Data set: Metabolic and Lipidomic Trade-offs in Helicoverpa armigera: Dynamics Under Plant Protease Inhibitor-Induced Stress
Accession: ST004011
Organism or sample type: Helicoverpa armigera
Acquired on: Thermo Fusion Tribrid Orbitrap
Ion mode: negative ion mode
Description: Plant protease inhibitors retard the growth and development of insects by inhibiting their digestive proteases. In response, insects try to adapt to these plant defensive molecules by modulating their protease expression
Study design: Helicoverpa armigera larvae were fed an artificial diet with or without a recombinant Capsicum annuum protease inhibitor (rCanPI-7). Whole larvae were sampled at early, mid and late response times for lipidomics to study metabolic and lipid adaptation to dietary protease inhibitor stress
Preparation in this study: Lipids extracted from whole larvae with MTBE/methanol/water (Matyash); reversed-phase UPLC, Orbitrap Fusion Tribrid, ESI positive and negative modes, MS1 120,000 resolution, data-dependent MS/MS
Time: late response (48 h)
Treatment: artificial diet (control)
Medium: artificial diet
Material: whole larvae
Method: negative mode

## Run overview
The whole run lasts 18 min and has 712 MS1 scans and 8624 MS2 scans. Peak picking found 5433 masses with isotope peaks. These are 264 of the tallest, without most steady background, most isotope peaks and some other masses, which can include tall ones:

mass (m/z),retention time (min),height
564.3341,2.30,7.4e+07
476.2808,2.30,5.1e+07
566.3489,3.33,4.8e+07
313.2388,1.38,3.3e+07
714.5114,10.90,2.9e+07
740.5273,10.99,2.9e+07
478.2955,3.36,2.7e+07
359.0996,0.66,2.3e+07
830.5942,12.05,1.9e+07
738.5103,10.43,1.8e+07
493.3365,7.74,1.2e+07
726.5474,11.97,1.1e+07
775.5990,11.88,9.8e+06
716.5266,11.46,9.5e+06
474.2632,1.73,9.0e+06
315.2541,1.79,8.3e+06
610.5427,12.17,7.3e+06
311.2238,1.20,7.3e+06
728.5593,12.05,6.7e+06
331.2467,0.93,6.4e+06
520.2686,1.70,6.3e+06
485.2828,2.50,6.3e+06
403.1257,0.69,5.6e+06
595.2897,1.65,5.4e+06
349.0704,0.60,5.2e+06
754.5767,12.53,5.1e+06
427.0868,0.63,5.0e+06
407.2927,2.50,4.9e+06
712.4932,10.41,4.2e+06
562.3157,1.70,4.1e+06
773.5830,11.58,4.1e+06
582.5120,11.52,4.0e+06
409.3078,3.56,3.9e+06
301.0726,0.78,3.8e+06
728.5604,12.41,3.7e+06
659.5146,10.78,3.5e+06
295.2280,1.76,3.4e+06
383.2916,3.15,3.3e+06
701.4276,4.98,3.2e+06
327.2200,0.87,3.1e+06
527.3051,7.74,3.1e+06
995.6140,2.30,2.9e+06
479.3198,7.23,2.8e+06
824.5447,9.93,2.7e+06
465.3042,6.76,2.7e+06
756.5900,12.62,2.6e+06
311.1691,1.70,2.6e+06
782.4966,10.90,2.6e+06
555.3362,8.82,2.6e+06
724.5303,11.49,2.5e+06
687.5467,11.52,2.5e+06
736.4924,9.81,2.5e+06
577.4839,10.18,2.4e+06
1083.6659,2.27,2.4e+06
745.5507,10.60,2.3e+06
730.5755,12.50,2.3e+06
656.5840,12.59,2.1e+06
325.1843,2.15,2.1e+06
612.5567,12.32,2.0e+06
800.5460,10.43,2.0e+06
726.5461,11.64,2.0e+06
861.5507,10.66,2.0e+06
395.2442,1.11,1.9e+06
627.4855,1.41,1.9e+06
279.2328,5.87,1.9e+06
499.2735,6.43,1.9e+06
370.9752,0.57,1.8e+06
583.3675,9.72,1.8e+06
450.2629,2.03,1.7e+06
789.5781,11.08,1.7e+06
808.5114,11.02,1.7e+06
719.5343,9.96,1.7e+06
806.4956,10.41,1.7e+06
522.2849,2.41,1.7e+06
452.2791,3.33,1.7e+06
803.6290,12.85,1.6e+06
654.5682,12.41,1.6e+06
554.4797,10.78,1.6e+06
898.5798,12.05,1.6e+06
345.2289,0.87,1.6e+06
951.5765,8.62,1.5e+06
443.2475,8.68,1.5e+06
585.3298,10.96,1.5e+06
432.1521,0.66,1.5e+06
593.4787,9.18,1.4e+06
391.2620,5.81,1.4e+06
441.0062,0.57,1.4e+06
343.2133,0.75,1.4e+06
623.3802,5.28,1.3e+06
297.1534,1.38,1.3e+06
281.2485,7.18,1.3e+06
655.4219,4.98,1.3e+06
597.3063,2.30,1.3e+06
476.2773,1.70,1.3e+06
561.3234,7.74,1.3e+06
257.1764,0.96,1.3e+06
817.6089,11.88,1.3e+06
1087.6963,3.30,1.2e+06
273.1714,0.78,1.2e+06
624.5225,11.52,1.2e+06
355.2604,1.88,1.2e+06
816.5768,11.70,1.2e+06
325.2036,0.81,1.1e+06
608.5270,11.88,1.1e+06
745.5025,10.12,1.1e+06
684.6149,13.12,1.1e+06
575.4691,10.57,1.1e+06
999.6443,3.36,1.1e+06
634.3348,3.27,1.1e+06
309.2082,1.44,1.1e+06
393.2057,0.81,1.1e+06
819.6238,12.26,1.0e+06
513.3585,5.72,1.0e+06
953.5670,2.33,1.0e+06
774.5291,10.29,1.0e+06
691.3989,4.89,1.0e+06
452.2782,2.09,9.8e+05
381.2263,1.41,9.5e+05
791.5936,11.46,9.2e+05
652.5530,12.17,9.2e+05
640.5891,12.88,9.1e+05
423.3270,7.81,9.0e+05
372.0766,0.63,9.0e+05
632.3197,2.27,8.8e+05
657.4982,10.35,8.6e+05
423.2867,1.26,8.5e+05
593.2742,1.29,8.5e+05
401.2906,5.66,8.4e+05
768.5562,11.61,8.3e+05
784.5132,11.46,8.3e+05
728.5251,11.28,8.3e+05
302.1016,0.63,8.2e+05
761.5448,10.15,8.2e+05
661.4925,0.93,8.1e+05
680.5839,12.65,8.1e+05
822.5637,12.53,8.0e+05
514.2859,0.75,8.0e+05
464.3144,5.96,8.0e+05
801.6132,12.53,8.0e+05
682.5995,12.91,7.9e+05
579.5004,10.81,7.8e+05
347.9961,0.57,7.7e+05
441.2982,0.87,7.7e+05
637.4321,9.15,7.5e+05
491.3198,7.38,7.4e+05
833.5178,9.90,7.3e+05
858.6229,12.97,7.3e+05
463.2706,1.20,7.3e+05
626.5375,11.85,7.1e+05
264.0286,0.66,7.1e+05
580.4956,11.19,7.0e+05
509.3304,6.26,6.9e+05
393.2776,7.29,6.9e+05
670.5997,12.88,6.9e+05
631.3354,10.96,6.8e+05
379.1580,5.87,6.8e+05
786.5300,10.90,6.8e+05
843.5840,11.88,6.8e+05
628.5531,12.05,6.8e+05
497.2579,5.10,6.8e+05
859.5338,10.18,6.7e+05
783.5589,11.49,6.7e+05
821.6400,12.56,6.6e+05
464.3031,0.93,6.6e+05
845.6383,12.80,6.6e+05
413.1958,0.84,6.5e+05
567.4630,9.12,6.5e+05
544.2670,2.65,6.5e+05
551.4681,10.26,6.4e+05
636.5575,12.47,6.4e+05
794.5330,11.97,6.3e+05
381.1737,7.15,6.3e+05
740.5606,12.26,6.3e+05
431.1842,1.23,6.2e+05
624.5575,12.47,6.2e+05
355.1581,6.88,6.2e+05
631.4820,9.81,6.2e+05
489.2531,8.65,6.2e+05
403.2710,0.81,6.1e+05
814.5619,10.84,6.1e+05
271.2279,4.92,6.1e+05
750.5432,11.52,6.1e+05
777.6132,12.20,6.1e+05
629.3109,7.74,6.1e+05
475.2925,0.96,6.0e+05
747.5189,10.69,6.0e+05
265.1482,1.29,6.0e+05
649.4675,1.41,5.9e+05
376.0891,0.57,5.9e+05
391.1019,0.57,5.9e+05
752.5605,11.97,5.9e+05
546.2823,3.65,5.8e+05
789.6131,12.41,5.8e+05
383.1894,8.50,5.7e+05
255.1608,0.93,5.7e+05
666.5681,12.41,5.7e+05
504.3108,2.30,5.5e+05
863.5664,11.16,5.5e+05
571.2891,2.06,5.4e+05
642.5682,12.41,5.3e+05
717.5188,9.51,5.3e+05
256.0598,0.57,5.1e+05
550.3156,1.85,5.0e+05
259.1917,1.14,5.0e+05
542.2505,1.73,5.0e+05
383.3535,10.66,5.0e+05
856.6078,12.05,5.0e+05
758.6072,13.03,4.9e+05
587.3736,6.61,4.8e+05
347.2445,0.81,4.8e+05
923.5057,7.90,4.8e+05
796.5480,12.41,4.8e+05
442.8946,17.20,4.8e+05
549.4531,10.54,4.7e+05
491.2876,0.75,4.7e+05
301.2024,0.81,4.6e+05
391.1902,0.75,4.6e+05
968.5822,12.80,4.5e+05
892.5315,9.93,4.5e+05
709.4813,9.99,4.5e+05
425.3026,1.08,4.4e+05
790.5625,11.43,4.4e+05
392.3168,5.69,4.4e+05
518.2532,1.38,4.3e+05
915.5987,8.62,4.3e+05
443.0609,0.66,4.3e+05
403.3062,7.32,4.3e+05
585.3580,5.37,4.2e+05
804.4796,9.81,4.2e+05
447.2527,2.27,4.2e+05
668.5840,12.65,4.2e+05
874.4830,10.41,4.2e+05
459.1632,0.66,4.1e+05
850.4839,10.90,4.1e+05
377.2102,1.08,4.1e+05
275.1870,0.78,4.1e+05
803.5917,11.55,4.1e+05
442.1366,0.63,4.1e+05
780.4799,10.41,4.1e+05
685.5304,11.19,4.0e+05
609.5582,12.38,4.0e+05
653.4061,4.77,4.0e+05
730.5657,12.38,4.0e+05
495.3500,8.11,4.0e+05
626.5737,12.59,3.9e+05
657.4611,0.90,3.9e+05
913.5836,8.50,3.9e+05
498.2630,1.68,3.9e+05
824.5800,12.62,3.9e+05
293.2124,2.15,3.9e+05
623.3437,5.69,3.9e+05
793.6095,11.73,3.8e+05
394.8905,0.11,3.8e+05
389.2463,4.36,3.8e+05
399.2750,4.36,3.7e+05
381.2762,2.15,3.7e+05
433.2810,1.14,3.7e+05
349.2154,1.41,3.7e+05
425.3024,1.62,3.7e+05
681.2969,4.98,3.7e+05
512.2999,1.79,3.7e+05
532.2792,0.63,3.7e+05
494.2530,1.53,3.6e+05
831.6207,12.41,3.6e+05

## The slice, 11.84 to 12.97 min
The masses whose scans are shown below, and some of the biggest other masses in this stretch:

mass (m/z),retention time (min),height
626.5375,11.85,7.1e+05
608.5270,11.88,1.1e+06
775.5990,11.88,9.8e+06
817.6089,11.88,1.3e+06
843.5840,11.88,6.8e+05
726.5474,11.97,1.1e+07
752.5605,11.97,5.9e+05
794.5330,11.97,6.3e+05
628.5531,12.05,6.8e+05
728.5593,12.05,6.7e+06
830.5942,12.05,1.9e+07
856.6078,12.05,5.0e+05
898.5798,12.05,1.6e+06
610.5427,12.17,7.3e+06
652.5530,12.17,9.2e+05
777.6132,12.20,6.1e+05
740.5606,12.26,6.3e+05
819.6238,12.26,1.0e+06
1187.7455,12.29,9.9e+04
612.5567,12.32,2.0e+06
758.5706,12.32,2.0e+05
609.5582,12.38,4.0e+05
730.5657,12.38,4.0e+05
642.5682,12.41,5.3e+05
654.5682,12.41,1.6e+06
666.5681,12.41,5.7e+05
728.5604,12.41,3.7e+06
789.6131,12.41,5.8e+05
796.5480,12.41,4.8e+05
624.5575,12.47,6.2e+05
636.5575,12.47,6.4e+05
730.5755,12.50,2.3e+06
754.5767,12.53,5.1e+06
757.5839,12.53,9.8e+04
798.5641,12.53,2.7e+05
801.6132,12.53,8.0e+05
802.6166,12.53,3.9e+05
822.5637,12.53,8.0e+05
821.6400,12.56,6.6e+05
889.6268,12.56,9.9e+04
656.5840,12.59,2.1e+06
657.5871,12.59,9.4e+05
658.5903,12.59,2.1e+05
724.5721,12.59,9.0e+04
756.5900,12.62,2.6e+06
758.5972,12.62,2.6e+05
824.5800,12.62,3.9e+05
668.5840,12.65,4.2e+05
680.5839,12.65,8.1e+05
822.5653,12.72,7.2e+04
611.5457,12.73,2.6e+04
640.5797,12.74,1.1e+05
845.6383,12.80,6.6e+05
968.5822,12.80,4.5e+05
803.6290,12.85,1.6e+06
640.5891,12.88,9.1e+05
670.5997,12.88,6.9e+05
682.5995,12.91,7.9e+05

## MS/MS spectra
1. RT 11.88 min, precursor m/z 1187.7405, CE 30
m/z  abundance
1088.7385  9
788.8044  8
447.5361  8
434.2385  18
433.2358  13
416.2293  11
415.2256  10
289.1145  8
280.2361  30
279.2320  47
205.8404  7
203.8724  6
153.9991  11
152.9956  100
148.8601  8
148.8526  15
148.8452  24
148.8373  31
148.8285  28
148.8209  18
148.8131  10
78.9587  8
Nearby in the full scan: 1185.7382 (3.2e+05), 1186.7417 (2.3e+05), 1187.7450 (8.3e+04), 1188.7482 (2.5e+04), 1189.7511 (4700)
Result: Ion formula probably C63H111O16P2-. What was isolated is the M+2 isotope of that ion. Estimated probability 0.72.

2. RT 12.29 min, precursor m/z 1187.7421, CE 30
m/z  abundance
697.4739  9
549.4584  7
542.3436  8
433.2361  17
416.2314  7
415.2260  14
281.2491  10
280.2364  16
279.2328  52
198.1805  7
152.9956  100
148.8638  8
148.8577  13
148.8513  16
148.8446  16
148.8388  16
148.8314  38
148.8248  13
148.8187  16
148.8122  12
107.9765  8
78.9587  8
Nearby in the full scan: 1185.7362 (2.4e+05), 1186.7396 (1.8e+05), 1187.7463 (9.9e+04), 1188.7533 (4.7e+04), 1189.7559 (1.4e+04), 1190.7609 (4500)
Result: Ion formula probably C63H111O16P2-. What was isolated is the M+2 isotope of that ion. Estimated probability 0.70.

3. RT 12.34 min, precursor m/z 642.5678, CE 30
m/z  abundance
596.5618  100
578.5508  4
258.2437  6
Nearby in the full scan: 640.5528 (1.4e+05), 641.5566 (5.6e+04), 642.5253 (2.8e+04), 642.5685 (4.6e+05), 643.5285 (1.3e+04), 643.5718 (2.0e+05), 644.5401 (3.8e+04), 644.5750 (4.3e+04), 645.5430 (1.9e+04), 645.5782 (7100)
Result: Fragments: 596.5618 C37H74NO4-, 258.2437 C15H32NO2-. The ion is C38H76NO6-. Estimated probability 1.00. Class: Sphingolipids.

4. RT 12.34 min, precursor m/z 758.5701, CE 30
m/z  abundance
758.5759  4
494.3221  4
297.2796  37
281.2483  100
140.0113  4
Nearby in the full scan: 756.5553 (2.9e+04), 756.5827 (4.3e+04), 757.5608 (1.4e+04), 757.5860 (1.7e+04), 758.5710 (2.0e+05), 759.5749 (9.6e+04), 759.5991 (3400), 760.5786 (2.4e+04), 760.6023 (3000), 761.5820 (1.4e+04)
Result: Assigned product ions: 297.2796 C19H37O2-, 281.2483 C18H33O2-. phosphatidylethanolamine; PE 18:1_19:0; C42H82NO8P; [M-H]-.

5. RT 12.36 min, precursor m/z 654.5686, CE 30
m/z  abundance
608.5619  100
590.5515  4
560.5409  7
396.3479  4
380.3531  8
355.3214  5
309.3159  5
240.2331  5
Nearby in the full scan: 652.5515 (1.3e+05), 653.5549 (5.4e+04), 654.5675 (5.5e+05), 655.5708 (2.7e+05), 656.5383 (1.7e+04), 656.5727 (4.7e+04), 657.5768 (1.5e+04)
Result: Assigned ions: 608.5619 C38H74NO4-, 560.5409 C37H70NO2-, 380.3531 C24H46NO2-, 309.3159 C21H41O-. The ion is C39H76NO6-. Estimated probability 1.00.

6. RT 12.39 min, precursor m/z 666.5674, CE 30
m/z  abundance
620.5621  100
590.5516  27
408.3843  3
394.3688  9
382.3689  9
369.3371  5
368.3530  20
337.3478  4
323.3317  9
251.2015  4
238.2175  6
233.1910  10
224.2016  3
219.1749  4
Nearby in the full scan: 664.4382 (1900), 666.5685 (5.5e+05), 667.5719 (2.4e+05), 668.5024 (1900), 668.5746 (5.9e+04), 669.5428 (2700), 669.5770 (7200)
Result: Assigned product ions: 620.5621 C39H74NO4-, 590.5516 C38H72NO3-, 368.3530 C23H46NO2-. The ion is C40H76NO6-. Estimated probability 1.00.

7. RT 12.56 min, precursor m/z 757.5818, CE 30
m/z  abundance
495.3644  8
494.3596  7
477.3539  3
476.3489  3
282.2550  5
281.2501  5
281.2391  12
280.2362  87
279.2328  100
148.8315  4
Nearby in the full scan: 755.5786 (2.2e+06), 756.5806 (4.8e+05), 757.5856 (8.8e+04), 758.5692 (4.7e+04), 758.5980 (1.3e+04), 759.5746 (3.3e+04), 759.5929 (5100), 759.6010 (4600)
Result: Ion formula probably C42H82N2O7P-. Another ion of the same compound would help confirm this. Estimated probability 0.53.

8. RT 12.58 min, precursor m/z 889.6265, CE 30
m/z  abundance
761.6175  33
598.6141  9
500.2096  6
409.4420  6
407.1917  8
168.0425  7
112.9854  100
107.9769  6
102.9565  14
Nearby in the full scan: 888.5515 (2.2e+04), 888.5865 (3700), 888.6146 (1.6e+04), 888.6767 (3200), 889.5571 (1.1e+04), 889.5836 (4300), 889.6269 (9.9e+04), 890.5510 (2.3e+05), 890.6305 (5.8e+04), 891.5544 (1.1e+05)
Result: Ion formula probably C45H91N2NaO11P-. Another ion of the same compound would help confirm this. Estimated probability 0.74.

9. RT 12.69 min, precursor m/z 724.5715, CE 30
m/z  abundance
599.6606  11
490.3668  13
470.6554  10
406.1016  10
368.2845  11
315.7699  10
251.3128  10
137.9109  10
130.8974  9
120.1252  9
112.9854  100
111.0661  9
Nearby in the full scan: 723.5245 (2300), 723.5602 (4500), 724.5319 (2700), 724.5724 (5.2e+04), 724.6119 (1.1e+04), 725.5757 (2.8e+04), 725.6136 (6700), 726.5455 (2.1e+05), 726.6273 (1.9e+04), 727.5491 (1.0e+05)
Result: Ion formula probably C40H79NNaO8-. Another ion of the same compound would help confirm this. Estimated probability 0.71.

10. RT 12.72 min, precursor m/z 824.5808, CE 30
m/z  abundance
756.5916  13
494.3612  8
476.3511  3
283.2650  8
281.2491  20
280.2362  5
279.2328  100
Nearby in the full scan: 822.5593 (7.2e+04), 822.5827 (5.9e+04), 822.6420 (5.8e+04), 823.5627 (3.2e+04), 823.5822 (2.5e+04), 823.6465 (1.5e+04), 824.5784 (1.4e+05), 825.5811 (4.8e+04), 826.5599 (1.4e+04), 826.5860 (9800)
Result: Probably PE O-38:2, C43H84NO7P, as [M-H+HCOONa]-. Another ion of the same compound would help confirm this. Estimated probability 0.87.

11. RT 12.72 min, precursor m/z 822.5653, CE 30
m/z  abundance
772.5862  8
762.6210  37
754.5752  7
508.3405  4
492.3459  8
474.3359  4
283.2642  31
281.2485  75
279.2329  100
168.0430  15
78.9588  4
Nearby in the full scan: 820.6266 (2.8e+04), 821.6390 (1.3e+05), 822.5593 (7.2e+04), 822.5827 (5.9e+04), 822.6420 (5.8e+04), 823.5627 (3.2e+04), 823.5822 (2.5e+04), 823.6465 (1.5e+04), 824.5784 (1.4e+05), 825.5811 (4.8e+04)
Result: Probably PE O-38:3, C43H82NO7P, as [M-H+HCOONa]-. Another ion of the same compound would help confirm this. Estimated probability 0.83. The spectrum may be mixed.

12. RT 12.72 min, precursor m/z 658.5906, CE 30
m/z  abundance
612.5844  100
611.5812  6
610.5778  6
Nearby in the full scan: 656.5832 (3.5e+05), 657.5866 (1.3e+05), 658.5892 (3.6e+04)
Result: Precursor loses CH2O2 to 612.5844. The ion is C39H78NO6-. What was isolated is the M+2 isotope of that ion.

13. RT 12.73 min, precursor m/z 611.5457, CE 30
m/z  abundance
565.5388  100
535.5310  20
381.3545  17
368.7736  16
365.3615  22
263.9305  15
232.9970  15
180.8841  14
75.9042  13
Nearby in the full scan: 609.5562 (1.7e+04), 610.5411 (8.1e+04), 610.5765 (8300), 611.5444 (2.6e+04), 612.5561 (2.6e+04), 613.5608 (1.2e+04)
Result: Precursor loses CH2O2 to 565.5388. The ion is C37H72NO5-. What was isolated is the M+1 isotope of that ion.

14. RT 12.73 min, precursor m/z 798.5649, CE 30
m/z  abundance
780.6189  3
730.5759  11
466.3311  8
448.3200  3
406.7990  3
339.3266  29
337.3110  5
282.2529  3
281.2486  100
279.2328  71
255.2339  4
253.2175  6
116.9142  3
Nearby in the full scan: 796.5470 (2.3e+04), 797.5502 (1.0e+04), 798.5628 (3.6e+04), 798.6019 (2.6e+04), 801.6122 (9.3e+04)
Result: Probably PE O-36:1, C41H82NO7P, as [M-H+HCOONa]-. Another ion of the same compound would help confirm this. Estimated probability 0.79.

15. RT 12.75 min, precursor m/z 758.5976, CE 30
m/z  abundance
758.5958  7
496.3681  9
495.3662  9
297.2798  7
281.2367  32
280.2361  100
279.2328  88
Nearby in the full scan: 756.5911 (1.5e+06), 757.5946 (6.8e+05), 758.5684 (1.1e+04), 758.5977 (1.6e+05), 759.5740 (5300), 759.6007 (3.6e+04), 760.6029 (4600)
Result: Ion formula probably C43H83NO7P-. What was isolated is the M+2 isotope of that ion.

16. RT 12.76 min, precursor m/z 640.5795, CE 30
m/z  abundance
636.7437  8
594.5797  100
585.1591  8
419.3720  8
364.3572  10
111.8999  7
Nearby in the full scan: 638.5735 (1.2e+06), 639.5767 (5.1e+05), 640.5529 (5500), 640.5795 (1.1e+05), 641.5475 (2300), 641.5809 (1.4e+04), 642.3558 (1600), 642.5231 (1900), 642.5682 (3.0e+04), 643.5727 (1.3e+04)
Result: Likely inorganic or metal-containing ion. Estimated probability 0.65.

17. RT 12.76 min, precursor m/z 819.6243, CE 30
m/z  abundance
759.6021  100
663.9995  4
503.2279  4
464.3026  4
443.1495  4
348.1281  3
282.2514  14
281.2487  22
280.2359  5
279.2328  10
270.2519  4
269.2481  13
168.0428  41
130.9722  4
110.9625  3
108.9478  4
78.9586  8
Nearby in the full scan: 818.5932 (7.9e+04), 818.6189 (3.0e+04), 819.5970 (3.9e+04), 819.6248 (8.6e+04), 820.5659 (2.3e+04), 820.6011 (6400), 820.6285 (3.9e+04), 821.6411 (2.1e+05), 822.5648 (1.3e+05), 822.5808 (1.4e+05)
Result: Precursor loses C2H4O2 to 759.6021. Peaks explained: 759.6021 C42H84N2O7P-, 281.2487 C18H33O2-, 168.0428 C4H11NO4P-. Tentatively the lipid SM 38:1;O3 (C43H87N2O7P, [M+HCOO]-). Estimated probability 0.60.

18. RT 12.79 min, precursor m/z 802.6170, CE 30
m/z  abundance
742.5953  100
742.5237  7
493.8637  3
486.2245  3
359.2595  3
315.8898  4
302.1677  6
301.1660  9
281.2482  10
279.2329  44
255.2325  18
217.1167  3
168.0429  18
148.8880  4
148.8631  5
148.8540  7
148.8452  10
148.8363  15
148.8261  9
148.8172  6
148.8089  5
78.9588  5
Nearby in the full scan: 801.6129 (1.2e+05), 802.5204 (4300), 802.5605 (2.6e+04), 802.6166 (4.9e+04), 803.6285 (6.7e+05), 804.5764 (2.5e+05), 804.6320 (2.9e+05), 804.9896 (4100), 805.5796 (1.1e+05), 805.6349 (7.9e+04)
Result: Precursor loses C2H4O2 to 742.5953. Probably SM 38:2;O2, C43H85N2O6P, as [M+HCOO]-. What was isolated is the M+1 isotope of that ion. Estimated probability 0.82.

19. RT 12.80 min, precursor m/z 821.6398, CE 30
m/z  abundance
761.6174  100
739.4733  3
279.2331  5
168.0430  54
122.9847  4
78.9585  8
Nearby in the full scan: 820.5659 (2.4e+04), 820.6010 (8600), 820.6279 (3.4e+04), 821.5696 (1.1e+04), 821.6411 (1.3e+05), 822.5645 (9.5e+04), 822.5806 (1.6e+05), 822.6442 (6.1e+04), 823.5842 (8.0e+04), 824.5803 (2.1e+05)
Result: Precursor loses C2H4O2 to 761.6174. Fragments: 761.6174 C42H86N2O7P-, 168.0430 C4H11NO4P-, 78.9585 O3P-. Probably SM 38:0;O3, C43H89N2O7P, as [M+HCOO]-. Estimated probability 0.75.

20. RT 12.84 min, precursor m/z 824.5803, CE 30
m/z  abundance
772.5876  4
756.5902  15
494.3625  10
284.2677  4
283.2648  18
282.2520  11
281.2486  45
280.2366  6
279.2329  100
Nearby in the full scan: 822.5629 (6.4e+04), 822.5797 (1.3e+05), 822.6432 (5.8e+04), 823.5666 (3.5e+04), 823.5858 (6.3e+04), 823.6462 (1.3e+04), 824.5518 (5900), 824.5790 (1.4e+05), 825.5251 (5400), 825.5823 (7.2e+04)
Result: Tentatively the lipid PE O-38:2 (C43H84NO7P, [M-H+HCOONa]-). Another ion of the same compound would help confirm this. Estimated probability 0.69.

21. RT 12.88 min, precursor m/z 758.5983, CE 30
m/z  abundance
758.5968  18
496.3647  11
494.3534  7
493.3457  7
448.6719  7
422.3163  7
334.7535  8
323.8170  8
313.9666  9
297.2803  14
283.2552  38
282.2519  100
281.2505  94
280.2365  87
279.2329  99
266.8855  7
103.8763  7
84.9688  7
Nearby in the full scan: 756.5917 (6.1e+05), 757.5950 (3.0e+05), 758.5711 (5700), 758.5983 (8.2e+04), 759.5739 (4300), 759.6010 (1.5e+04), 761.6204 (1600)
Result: The ion is C43H83NO7P-. What was isolated is the M+2 isotope of that ion.

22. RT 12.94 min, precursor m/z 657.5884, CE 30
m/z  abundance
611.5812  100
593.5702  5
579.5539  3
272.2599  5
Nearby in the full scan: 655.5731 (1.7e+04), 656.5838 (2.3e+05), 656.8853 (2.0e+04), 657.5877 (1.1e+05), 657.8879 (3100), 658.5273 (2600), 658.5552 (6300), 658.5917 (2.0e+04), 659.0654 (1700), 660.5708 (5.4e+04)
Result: Precursor loses CH2O2 to 611.5812. The ion is C39H78NO6-. What was isolated is the M+1 isotope of that ion.

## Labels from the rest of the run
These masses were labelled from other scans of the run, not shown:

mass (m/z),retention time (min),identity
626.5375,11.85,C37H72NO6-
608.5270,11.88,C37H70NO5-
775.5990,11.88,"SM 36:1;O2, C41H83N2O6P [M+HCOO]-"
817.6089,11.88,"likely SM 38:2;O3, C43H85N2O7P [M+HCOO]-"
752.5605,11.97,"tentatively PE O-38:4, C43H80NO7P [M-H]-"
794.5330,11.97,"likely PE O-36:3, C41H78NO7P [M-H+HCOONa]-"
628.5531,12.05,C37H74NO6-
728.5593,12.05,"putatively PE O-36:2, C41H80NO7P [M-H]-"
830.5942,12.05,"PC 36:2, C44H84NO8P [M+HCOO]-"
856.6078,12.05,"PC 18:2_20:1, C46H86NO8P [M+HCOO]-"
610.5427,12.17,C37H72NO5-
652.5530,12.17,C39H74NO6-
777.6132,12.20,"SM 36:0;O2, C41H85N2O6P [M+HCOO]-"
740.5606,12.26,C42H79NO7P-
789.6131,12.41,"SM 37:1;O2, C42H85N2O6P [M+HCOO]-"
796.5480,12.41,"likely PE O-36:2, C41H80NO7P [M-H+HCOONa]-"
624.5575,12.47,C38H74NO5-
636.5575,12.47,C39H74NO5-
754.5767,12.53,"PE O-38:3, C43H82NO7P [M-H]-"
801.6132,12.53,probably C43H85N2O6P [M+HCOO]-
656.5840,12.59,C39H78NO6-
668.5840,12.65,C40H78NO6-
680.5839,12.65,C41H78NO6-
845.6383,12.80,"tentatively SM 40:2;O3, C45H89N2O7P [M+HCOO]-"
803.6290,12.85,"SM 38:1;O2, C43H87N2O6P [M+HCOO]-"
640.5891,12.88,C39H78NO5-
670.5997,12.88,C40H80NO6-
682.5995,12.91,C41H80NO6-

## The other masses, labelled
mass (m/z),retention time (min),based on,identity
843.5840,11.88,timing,probably [M+HCOO+HCOONa]- of the molecule that gives 775.5990 (SM 36:1;O2)
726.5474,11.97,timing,probably [M-H]- of the molecule that gives 794.5330 (likely PE O-36:3)
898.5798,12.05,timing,probably [M+HCOO+HCOONa]- of the molecule that gives 830.5942 (PC 36:2)
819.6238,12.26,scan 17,"tentatively SM 38:1;O3, C43H87N2O7P [M+HCOO]-"
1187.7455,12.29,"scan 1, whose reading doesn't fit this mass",no label
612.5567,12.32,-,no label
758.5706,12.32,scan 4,"PE 18:1_19:0, C42H82NO8P [M-H]-"
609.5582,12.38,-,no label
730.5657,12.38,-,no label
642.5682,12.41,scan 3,C38H76NO6-
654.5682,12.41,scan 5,C39H76NO6-
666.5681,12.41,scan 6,C40H76NO6-
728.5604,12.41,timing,probably [M-H]- of the molecule that gives 796.5480 (likely PE O-36:2)
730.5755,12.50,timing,probably [M-H]- of the molecule that gives 798.5641 (likely PE O-36:1)
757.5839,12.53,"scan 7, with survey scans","probably an isotope peak of 754.5767, and not the ion that its scan alone suggests"
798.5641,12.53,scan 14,"likely PE O-36:1, C41H82NO7P [M-H+HCOONa]-"
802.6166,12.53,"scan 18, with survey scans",probably an isotope peak of 801.6132
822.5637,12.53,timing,probably [M-H+HCOONa]- of the molecule that gives 754.5767 (PE O-38:3)
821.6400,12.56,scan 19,"likely SM 38:0;O3, C43H89N2O7P [M+HCOO]-"
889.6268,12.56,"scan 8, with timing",probably [M+HCOO+HCOONa]- of the molecule that gives 821.6400 (likely SM 38:0;O3)
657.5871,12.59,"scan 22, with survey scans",probably an isotope peak of 656.5840
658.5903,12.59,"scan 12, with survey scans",probably an isotope peak of 656.5840
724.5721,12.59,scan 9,tentatively C40H79NNaO8-
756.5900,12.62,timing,probably [M-H]- of the molecule that gives 824.5800 (likely PE O-38:2)
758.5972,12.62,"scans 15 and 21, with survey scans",probably an isotope peak of 756.5900
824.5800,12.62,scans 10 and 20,"likely PE O-38:2, C43H84NO7P [M-H+HCOONa]-"
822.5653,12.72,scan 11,"likely PE O-38:3, C43H82NO7P [M-H+HCOONa]- (the spectrum may be mixed)"
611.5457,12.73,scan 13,perhaps an isotope peak of C37H72NO5-
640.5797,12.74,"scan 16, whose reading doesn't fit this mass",no label
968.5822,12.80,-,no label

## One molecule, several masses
- At 11.88 min, 2 masses probably come from one molecule, SM 36:1;O2 (C41H83N2O6P): 775.5990 [M+HCOO]- and 843.5840 [M+HCOO+HCOONa]-.
- At 11.97 min, 2 masses probably come from one molecule, likely PE O-36:3 (C41H78NO7P): 794.5330 [M-H+HCOONa]- and 726.5474 [M-H]-.
- At 12.05 min, 2 masses probably come from one molecule, PC 36:2 (C44H84NO8P): 830.5942 [M+HCOO]- and 898.5798 [M+HCOO+HCOONa]-.
- At 12.41 min, 2 masses probably come from one molecule, likely PE O-36:2 (C41H80NO7P): 796.5480 [M-H+HCOONa]- and 728.5604 [M-H]-.
- At 12.53 min, 2 masses probably come from one molecule, likely PE O-36:1 (C41H82NO7P): 798.5641 [M-H+HCOONa]- and 730.5755 [M-H]-.
- At 12.53 min, 2 masses probably come from one molecule, PE O-38:3 (C43H82NO7P): 754.5767 [M-H]- and 822.5637 [M-H+HCOONa]-.
- At 12.56 min, 2 masses probably come from one molecule, likely SM 38:0;O3 (C43H89N2O7P): 821.6400 [M+HCOO]- and 889.6268 [M+HCOO+HCOONa]-.
- At 12.62 min, 2 masses probably come from one molecule, likely PE O-38:2 (C43H84NO7P): 824.5800 [M-H+HCOONa]- and 756.5900 [M-H]-.